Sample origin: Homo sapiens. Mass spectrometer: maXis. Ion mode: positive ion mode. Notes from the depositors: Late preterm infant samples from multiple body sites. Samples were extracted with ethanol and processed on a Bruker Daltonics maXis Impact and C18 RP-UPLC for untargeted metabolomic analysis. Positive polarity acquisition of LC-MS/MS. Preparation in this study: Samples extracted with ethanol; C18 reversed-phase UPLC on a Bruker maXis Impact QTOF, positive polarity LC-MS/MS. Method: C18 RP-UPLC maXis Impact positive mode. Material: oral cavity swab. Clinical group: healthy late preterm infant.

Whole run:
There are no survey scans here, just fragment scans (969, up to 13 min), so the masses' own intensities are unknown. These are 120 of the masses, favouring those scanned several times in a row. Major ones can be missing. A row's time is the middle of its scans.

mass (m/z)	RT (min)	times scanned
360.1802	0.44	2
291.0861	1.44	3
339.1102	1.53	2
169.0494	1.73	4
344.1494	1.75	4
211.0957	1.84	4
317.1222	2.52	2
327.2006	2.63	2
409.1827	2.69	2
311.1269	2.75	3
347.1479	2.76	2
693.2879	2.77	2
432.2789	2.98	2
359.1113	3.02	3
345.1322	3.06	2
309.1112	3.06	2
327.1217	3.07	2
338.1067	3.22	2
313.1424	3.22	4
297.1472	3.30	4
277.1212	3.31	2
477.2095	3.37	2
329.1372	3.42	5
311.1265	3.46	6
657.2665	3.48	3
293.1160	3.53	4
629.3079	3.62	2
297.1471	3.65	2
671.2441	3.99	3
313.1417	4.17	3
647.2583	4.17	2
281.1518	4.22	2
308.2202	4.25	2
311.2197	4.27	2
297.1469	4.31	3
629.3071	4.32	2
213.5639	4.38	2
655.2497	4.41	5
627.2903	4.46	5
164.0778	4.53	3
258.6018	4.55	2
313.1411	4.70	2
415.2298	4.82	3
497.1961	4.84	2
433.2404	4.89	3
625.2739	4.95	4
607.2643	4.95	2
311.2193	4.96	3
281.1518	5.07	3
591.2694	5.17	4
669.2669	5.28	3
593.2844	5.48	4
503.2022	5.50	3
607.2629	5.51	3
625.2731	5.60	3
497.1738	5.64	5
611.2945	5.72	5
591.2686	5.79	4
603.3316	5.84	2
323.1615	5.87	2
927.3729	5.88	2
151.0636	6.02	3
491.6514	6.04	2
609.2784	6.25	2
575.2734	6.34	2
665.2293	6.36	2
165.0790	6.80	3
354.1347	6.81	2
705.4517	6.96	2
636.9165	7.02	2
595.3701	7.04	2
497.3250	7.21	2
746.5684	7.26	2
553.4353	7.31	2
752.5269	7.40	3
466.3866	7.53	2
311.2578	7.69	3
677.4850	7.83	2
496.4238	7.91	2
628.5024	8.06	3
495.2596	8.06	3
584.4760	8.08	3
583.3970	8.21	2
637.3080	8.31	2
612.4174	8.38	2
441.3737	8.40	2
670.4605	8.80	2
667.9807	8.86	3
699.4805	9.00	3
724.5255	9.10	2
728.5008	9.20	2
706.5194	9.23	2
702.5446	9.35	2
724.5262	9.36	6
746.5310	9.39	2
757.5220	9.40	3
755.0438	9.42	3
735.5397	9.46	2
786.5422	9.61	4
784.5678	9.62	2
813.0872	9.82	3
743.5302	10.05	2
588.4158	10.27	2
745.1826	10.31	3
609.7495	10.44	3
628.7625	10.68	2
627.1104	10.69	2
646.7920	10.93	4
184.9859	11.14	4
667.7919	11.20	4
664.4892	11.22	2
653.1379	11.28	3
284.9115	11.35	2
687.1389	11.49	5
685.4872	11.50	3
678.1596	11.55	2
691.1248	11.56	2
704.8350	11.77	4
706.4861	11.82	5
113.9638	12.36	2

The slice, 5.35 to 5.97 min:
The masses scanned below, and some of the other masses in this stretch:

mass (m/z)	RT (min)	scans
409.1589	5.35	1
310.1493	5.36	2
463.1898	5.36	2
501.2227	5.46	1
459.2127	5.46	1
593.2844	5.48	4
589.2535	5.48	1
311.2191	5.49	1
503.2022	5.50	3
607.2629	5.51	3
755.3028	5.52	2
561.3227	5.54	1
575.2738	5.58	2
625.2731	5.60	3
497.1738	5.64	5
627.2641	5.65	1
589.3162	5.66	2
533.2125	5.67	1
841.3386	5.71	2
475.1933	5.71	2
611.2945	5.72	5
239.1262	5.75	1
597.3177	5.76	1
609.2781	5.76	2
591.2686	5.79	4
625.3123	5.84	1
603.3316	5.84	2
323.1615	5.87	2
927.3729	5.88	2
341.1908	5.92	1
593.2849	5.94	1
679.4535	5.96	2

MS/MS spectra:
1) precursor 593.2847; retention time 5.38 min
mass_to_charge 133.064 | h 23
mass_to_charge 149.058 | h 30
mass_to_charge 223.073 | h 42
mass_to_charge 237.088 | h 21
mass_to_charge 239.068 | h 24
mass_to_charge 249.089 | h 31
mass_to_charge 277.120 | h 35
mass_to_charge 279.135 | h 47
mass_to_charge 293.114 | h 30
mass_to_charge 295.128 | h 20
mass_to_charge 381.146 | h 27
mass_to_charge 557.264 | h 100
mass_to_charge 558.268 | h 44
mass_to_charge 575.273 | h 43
Candidate ion formulas, none certain: C33H41N2O8+, score 0.24; C26H46N2O11P+, score 0.18. Mass differences fit H2O to 575.273, 2 H2O to 557.264.

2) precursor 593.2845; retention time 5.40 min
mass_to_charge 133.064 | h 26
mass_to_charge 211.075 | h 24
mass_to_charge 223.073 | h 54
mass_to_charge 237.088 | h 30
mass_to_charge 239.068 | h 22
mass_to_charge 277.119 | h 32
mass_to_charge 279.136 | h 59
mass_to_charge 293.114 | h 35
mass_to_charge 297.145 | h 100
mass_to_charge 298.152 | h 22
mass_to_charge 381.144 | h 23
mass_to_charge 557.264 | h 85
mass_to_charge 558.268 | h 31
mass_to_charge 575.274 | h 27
The ion at 297.145 would be the monomer if this is a proton-bound dimer. Candidate ion formulas, none certain: C33H41N2O8+, score 0.19; C26H46N2O11P+, score 0.12. Mass differences fit H2O to 575.274, 2 H2O to 557.264.

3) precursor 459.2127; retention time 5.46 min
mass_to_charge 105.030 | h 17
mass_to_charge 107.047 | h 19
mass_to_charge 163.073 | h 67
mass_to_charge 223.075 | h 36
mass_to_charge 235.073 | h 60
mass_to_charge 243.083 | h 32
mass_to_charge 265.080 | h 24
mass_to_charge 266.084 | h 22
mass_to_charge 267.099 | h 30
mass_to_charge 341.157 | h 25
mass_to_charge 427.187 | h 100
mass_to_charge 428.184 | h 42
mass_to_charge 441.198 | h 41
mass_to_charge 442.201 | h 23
Candidate ion formulas, none certain: C24H31N2O7+, score 0.47. Mass differences fit H2O to 441.198, CH4O to 427.187.

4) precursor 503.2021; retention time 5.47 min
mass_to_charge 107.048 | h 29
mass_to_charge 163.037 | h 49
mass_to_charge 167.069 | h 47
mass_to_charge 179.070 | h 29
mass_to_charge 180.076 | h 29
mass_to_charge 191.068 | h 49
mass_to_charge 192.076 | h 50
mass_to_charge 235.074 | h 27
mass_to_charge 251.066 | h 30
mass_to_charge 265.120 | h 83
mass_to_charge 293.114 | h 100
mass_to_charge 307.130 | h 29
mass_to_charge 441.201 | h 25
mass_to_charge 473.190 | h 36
Likely formula C30H30O7 ([M+H]+, ion C30H31O7+).
Peak assignments: 107.048 = C7H7O+ | 163.037 = C9H7O3+ | 167.069 = C9H11O3+ | 179.070 = C10H11O3+ | 191.068 = C11H11O3+ | 235.074 = C16H11O2+ | 265.120 = C18H17O2+ | 293.114 = C19H17O3+ | 307.130 = C20H19O3+ | 441.201 = C29H29O4+ (loss of CH2O3) | 473.190 = C29H29O6+ (loss of CH2O)

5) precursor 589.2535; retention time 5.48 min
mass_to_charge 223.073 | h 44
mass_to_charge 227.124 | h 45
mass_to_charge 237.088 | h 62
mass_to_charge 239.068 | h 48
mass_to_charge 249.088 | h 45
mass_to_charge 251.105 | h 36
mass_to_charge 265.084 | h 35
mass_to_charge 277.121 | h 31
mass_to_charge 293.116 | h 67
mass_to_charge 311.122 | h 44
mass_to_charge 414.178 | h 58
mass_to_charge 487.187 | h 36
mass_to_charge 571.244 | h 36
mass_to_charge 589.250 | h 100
Candidate ion formulas, none certain: C28H37N4O10+, score 0.70. Top candidate: [M+H]+ of C28H36N4O10. Assuming C28H37N4O10+: assigned ions: 571.244 C28H35N4O9+, 487.187 C23H27N4O8+, 293.116 C19H17O3+, 227.124 C7H19N2O6+. Mass differences fit H2O to 571.244.

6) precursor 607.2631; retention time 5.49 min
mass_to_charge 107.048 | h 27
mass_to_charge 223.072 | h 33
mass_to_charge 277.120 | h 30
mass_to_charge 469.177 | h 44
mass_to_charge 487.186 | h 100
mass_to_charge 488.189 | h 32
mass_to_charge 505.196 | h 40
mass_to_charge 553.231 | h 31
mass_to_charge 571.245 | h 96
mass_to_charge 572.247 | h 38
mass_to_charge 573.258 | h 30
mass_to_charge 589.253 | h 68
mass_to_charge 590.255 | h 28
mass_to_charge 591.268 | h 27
Candidate ion formulas, none certain: C33H39N2O9+, score 0.10. Mass differences fit H2O to 589.253, 2 H2O to 571.245, 3 H2O to 553.231.

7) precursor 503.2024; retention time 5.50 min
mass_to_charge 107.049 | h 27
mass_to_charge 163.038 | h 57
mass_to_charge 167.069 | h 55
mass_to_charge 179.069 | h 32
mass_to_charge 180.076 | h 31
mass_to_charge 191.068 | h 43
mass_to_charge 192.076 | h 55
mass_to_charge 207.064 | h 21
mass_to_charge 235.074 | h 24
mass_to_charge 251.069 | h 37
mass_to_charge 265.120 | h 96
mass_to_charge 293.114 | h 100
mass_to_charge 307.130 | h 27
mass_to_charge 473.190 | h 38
Likely formula C30H30O7 ([M+H]+, ion C30H31O7+).
Peak assignments: 107.049 = C7H7O+ | 163.038 = C9H7O3+ | 167.069 = C9H11O3+ | 179.069 = C10H11O3+ | 191.068 = C11H11O3+ | 207.064 = C11H11O4+ | 235.074 = C16H11O2+ | 251.069 = C16H11O3+ | 265.120 = C18H17O2+ | 293.114 = C19H17O3+ | 307.130 = C20H19O3+ | 473.190 = C29H29O6+ (loss of CH2O)

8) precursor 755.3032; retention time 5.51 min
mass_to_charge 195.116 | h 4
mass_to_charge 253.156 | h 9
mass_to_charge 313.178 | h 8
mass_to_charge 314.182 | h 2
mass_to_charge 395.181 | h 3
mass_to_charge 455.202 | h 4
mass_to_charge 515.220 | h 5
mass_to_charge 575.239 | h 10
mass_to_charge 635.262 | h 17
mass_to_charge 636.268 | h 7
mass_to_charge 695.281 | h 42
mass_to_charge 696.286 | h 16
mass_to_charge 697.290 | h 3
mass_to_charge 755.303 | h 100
Tentative composition C34H52NaO17+.
Peak assignments: 455.202 = C24H32NaO7+ | 515.220 = C26H36NaO9+ | 575.239 = C28H40NaO11+ | 695.281 = C32H48NaO15+ (loss of C2H4O2) | 755.303 = C34H52NaO17+ (precursor)

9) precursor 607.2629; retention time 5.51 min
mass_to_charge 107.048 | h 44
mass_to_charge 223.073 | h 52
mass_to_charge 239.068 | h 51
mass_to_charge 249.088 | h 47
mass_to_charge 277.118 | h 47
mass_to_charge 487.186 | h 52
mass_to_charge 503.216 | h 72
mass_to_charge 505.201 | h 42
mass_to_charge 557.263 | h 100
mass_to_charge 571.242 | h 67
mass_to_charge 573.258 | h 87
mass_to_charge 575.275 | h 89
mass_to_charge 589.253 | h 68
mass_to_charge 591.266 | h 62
Candidate ion formulas, none certain: C27H43O15+, score 0.71. Top candidate: [M+H]+ of C27H42O15. Assuming C27H43O15+: fragment formulas: 589.253 C27H41O14+, 571.242 C27H39O13+, 505.201 C26H33O10+, 503.216 C23H35O12+, 487.186 C22H31O12+, 277.118 C19H17O2+, 249.088 C17H13O2+, 239.068 C15H11O3+, 223.073 C15H11O2+, 107.048 C7H7O+. Mass differences fit H2O to 589.253, 2 H2O to 571.242.

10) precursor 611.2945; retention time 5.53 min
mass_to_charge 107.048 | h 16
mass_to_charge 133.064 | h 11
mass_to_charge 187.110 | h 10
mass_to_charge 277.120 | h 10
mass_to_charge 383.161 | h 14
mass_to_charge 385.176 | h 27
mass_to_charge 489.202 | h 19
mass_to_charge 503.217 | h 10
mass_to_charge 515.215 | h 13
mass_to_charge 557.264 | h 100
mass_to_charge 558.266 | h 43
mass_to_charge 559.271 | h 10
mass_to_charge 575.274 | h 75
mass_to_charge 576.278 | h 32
Candidate ion formulas, none certain: C33H43N2O9+, score 0.10. Mass differences fit 2 H2O to 575.274, 3 H2O to 557.264.

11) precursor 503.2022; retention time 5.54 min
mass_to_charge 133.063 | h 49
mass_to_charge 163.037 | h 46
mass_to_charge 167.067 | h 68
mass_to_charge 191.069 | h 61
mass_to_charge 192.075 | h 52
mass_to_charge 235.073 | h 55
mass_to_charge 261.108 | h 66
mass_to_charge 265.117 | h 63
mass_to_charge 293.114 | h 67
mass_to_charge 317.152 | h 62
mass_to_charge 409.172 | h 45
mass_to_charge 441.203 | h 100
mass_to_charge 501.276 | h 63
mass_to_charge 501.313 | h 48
The ion is C30H31O7+. This scan alone may not settle the call.

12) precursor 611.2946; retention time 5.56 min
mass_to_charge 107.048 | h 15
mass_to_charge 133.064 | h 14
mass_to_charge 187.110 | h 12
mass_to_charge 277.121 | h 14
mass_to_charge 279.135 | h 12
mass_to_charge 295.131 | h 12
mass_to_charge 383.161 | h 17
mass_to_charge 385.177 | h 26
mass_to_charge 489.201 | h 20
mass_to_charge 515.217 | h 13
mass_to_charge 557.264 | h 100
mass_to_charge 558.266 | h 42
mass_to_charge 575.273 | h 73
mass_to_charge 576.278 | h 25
Candidate ion formulas, none certain: C33H43N2O9+, score 0.10. Mass differences fit 2 H2O to 575.273, 3 H2O to 557.264.

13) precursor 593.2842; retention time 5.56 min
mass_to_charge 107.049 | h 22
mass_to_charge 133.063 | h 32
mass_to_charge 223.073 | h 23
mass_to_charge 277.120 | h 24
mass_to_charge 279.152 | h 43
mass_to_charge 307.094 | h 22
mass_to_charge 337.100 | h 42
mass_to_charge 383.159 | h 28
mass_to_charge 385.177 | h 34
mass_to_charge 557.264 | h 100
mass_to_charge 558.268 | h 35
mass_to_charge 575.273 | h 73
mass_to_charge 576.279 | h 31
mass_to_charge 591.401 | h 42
Candidate ion formulas, none certain: C33H41N2O8+, score 0.15; C26H46N2O11P+, score 0.13. Mass differences fit H2O to 575.273, 2 H2O to 557.264.

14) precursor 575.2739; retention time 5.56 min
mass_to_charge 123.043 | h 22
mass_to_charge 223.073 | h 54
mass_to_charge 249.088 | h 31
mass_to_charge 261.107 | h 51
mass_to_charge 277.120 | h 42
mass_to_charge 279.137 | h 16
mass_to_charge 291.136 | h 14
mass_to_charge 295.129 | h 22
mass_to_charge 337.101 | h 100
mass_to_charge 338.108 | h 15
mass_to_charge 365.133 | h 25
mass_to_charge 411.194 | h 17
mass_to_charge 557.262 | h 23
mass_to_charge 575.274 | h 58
Candidate ion formulas, none certain: C33H39N2O7+, score 0.16. Mass differences fit H2O to 557.262.

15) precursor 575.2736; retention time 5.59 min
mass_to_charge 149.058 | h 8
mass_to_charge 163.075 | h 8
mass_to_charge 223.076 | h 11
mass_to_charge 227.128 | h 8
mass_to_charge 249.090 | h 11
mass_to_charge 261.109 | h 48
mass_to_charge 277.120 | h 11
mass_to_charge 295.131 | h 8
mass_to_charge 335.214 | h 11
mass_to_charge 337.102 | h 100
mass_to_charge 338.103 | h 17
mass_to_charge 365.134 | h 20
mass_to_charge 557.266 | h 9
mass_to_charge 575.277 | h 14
Candidate ion formulas, none certain: C33H39N2O7+, score 0.10.

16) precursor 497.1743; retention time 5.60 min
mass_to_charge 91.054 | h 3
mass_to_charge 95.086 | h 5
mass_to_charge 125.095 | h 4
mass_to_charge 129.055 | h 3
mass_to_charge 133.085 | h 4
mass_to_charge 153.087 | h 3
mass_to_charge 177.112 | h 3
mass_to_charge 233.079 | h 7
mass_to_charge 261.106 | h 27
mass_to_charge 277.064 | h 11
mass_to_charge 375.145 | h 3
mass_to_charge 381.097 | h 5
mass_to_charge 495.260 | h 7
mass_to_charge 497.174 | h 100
Tentative composition C25H30NaO9+. This scan alone may not settle the call.

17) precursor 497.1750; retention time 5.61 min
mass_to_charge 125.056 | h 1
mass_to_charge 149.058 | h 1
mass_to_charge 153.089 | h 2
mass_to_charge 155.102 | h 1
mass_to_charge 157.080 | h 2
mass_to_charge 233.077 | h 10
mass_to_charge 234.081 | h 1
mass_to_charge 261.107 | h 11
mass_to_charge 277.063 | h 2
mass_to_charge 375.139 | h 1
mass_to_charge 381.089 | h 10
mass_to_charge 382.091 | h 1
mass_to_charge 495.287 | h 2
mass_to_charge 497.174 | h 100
Likely formula C25H30O9 ([M+Na]+, ion C25H30NaO9+). This scan alone may not settle the call.
Peak assignments: 125.056 = C5H10NaO2+ | 155.102 = C7H16NaO2+ | 233.077 = C11H14NaO4+ | 261.107 = C13H18NaO4+ | 497.174 = C25H30NaO9+ (precursor)

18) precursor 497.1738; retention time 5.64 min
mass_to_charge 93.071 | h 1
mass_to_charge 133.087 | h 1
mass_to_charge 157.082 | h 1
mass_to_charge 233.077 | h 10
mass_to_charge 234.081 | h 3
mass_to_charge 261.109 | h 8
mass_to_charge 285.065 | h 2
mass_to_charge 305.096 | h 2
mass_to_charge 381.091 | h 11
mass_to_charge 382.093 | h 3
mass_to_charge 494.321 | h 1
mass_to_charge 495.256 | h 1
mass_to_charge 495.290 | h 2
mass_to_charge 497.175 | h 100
Likely formula C25H30O9 ([M+Na]+, ion C25H30NaO9+). Likely class: Benzene and substituted derivatives.
Peak assignments: 93.071 = C7H9+ | 133.087 = C6H13O3+ | 157.082 = C6H14NaO3+ | 233.077 = C11H14NaO4+ | 261.109 = C13H18NaO4+ | 305.096 = C14H18NaO6+ | 381.091 = C19H18NaO7+ | 497.175 = C25H30NaO9+ (precursor)

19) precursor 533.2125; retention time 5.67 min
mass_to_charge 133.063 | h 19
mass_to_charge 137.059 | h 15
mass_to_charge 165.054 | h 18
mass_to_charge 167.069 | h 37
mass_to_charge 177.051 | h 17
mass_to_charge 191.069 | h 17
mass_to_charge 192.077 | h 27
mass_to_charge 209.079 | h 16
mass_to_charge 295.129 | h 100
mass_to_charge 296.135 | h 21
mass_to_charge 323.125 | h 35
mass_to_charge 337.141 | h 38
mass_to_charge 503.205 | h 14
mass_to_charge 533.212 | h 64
Candidate ion formulas, none certain: C26H33N2O10+, score 0.23. Mass differences fit CH2O to 503.205.

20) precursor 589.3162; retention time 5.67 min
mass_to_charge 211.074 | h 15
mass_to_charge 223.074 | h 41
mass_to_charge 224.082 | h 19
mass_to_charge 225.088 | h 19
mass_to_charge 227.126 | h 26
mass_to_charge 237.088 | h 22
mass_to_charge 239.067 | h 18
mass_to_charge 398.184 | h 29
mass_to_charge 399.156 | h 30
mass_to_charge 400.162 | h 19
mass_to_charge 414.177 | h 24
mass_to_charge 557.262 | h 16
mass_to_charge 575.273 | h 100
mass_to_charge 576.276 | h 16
The ion is C29H49O12+. This scan alone may not settle the call. Much of the strong signal is not assigned to this ion.

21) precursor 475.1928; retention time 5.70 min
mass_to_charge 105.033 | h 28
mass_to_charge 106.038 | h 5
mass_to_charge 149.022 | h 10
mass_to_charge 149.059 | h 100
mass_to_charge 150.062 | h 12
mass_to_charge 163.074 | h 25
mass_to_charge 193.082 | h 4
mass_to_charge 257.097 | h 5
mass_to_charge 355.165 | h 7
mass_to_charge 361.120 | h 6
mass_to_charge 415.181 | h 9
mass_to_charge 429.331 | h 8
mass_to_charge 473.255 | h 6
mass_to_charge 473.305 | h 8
Elutes with scan 17, and together they fit one molecule, C25H30O9, as [M+Na]+ there and [M+H]+ here. The ion is then C25H31O9+.
Peak assignments: 105.033 = C7H5O+ | 149.022 = C8H5O3+ | 149.059 = C9H9O2+ | 163.074 = C10H11O2+ | 257.097 = C19H13O+

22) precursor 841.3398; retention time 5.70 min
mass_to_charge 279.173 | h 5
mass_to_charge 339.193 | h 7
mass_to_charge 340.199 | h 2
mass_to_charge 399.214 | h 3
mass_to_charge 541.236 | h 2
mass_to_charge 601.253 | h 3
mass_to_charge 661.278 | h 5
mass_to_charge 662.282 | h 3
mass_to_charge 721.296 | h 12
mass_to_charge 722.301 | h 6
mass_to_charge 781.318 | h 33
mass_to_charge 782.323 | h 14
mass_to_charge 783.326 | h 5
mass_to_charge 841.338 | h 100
Mass differences fit C2H4O2 to 781.318, C6H12O6 to 661.278.

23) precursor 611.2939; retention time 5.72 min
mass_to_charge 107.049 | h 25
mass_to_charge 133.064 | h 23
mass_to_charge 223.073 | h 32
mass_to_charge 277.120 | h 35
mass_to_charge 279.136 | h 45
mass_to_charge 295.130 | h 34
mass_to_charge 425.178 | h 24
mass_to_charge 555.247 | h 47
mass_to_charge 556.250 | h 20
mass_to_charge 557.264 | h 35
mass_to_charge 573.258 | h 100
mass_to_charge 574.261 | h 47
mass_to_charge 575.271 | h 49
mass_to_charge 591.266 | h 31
Candidate ion formulas, none certain: C33H43N2O9+, score 0.08. Mass differences fit 2 H2O to 575.271, 3 H2O to 557.264.

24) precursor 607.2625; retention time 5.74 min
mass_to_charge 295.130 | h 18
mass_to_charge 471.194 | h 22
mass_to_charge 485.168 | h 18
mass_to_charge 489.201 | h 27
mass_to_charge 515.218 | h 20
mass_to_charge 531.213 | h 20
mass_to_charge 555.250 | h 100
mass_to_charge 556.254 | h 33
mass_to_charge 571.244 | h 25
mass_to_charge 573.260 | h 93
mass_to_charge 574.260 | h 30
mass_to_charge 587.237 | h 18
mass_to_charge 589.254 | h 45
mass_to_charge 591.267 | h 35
Candidate ion formulas, none certain: C28H39N4O11+, score 0.09. Mass differences fit H2O to 589.254, 2 H2O to 571.244.

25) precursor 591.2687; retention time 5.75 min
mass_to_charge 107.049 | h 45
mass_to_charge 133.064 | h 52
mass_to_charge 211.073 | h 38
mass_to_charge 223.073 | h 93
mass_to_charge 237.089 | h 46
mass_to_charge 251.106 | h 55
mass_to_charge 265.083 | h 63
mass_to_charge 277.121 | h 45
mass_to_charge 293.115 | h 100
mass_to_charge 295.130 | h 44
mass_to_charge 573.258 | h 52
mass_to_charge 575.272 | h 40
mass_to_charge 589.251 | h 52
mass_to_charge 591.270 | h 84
Candidate ion formulas, none certain: C33H39N2O8+, score 0.15. Mass differences fit H2O to 573.258.

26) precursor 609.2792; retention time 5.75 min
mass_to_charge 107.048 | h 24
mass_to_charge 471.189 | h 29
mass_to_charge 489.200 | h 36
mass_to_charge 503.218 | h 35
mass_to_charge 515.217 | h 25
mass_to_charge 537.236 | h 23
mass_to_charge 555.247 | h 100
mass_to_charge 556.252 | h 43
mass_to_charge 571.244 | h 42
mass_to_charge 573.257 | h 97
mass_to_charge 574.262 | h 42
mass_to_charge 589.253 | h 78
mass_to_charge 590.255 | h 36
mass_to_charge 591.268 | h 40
Candidate ion formulas, none certain: C33H41N2O9+, score 0.14. Mass differences fit H2O to 591.268, 2 H2O to 573.257, 3 H2O to 555.247.

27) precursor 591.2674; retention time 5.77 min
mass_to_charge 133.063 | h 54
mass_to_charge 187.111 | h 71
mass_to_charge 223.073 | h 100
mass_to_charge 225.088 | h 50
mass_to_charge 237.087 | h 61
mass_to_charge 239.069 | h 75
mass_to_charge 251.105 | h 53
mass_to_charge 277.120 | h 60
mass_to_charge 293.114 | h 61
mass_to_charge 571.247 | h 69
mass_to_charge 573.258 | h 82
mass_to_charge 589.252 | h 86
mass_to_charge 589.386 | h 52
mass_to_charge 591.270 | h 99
Candidate ion formulas, none certain: C33H39N2O8+, score 0.10. Mass differences fit H2O to 573.258.

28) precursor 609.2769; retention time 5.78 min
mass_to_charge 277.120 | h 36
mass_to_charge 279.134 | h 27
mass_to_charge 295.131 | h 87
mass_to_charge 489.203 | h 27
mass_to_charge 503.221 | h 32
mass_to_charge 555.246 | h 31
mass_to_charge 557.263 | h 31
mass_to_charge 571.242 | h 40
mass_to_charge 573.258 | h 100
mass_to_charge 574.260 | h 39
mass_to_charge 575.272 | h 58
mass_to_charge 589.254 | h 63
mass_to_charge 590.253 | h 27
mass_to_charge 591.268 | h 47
Candidate ion formulas, none certain: C40H37N2O4+, score 0.17. Mass differences fit H2O to 591.268, 2 H2O to 573.258, 3 H2O to 555.246.

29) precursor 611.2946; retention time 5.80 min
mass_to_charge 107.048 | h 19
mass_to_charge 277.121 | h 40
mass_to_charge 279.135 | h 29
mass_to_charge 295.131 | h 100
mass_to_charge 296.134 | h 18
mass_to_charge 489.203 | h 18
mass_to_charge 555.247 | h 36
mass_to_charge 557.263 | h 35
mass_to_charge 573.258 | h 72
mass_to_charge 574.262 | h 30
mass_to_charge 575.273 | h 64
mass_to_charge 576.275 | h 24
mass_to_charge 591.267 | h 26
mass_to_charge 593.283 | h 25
Candidate ion formulas, none certain: C33H43N2O9+, score 0.12. Mass differences fit H2O to 593.283, 2 H2O to 575.273, 3 H2O to 557.263.

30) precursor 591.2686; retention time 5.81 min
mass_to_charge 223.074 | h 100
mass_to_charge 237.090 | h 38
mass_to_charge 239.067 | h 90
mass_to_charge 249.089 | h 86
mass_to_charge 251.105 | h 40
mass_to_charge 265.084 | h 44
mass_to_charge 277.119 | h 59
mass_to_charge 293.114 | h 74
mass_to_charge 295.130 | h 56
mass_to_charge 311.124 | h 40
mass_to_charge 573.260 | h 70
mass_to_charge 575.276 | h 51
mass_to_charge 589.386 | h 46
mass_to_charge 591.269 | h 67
Candidate ion formulas, none certain: C33H39N2O8+, score 0.12; C28H39N4O10+, score 0.11. Mass differences fit H2O to 573.260.

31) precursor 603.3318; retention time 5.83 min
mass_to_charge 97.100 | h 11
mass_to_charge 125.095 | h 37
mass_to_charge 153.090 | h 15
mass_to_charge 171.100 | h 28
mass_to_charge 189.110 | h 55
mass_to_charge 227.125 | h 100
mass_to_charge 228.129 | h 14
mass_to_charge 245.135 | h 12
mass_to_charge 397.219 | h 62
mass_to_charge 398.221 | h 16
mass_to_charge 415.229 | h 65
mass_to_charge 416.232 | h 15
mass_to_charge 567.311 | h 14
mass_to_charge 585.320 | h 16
Tentative composition C30H51O12+. This ion alone may not settle the call.
Peak assignments: 97.100 = C7H13+ | 125.095 = C8H13O+ | 153.090 = C9H13O2+ | 171.100 = C9H15O3+ | 189.110 = C9H17O4+ | 227.125 = C12H19O4+ | 245.135 = C12H21O5+ | 397.219 = C21H33O7+ | 415.229 = C21H35O8+ | 567.311 = C30H47O10+ (loss of 2 H2O) | 585.320 = C30H49O11+ (loss of H2O)

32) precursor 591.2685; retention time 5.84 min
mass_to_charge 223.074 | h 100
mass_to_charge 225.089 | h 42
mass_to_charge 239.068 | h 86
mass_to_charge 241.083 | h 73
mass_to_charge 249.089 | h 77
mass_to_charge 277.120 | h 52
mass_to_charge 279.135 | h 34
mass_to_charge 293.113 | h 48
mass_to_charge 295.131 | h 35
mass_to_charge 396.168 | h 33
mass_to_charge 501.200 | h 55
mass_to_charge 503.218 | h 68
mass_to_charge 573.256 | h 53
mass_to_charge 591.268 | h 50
Candidate ion formulas, none certain: C33H39N2O8+, score 0.12. Mass differences fit H2O to 573.256.

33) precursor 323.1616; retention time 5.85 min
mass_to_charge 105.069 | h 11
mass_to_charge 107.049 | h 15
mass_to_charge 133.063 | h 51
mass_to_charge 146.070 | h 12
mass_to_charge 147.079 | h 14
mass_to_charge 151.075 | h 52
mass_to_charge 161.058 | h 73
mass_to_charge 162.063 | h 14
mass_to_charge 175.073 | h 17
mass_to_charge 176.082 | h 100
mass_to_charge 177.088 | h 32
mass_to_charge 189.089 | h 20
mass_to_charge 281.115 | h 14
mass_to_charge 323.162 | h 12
Tentative composition C21H23O3+. This scan alone may not settle the call.
Peak assignments: 105.069 = C8H9+ | 107.049 = C7H7O+ | 133.063 = C9H9O+ | 147.079 = C10H11O+ | 151.075 = C9H11O2+ | 161.058 = C10H9O2+ | 175.073 = C11H11O2+ | 189.089 = C12H13O2+ | 281.115 = C18H17O3+ (loss of C3H6) | 323.162 = C21H23O3+ (precursor)

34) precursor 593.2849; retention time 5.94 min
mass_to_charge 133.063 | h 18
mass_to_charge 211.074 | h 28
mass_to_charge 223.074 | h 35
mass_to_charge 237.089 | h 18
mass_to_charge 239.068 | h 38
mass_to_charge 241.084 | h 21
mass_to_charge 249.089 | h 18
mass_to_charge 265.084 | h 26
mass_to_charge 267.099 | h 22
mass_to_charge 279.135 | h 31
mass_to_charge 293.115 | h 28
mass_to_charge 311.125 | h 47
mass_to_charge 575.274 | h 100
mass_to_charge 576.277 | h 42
Tentative composition C38H41O6+. This scan alone may not settle the call.
Peak assignments: 133.063 = C9H9O+ | 211.074 = C14H11O2+ | 223.074 = C15H11O2+ | 237.089 = C16H13O2+ | 239.068 = C15H11O3+ | 241.084 = C15H13O3+ | 249.089 = C17H13O2+ | 265.084 = C17H13O3+ | 267.099 = C17H15O3+ | 279.135 = C19H19O2+ | 293.115 = C19H17O3+ | 311.125 = C19H19O4+ | 575.274 = C38H39O5+ (loss of H2O)

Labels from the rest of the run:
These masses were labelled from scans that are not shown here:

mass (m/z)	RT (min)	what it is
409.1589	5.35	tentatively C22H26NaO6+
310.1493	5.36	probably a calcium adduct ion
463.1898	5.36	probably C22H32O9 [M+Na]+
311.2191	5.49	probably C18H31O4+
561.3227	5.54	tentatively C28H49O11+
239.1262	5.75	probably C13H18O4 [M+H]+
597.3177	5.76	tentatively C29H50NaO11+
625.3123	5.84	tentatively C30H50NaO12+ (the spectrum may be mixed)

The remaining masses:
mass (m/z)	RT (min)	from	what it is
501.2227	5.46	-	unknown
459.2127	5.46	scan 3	unknown
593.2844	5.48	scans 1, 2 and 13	unknown
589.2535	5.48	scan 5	unknown
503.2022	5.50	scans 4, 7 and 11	probably C30H30O7 [M+H]+
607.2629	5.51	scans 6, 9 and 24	unknown
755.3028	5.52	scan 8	tentatively C34H52NaO17+
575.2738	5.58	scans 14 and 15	unknown
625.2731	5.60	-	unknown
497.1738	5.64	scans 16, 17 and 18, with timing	probably [M+Na]+ of the molecule that gives 475.1933 (C25H30O9)
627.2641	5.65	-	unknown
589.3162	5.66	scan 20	probably C29H49O12+ (the spectrum may be mixed)
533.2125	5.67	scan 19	unknown
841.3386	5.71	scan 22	unknown
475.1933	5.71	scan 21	probably C25H30O9 [M+H]+
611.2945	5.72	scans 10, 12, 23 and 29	unknown
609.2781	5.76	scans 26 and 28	unknown
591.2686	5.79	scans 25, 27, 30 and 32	unknown
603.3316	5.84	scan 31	tentatively C30H51O12+
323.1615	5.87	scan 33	tentatively C21H23O3+
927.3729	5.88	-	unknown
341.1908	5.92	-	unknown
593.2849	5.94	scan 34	tentatively C38H41O6+
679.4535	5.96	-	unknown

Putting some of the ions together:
- At 5.71 min, 2 masses probably come from one molecule, C25H30O9: 475.1933 [M+H]+ and 497.1738 [M+Na]+.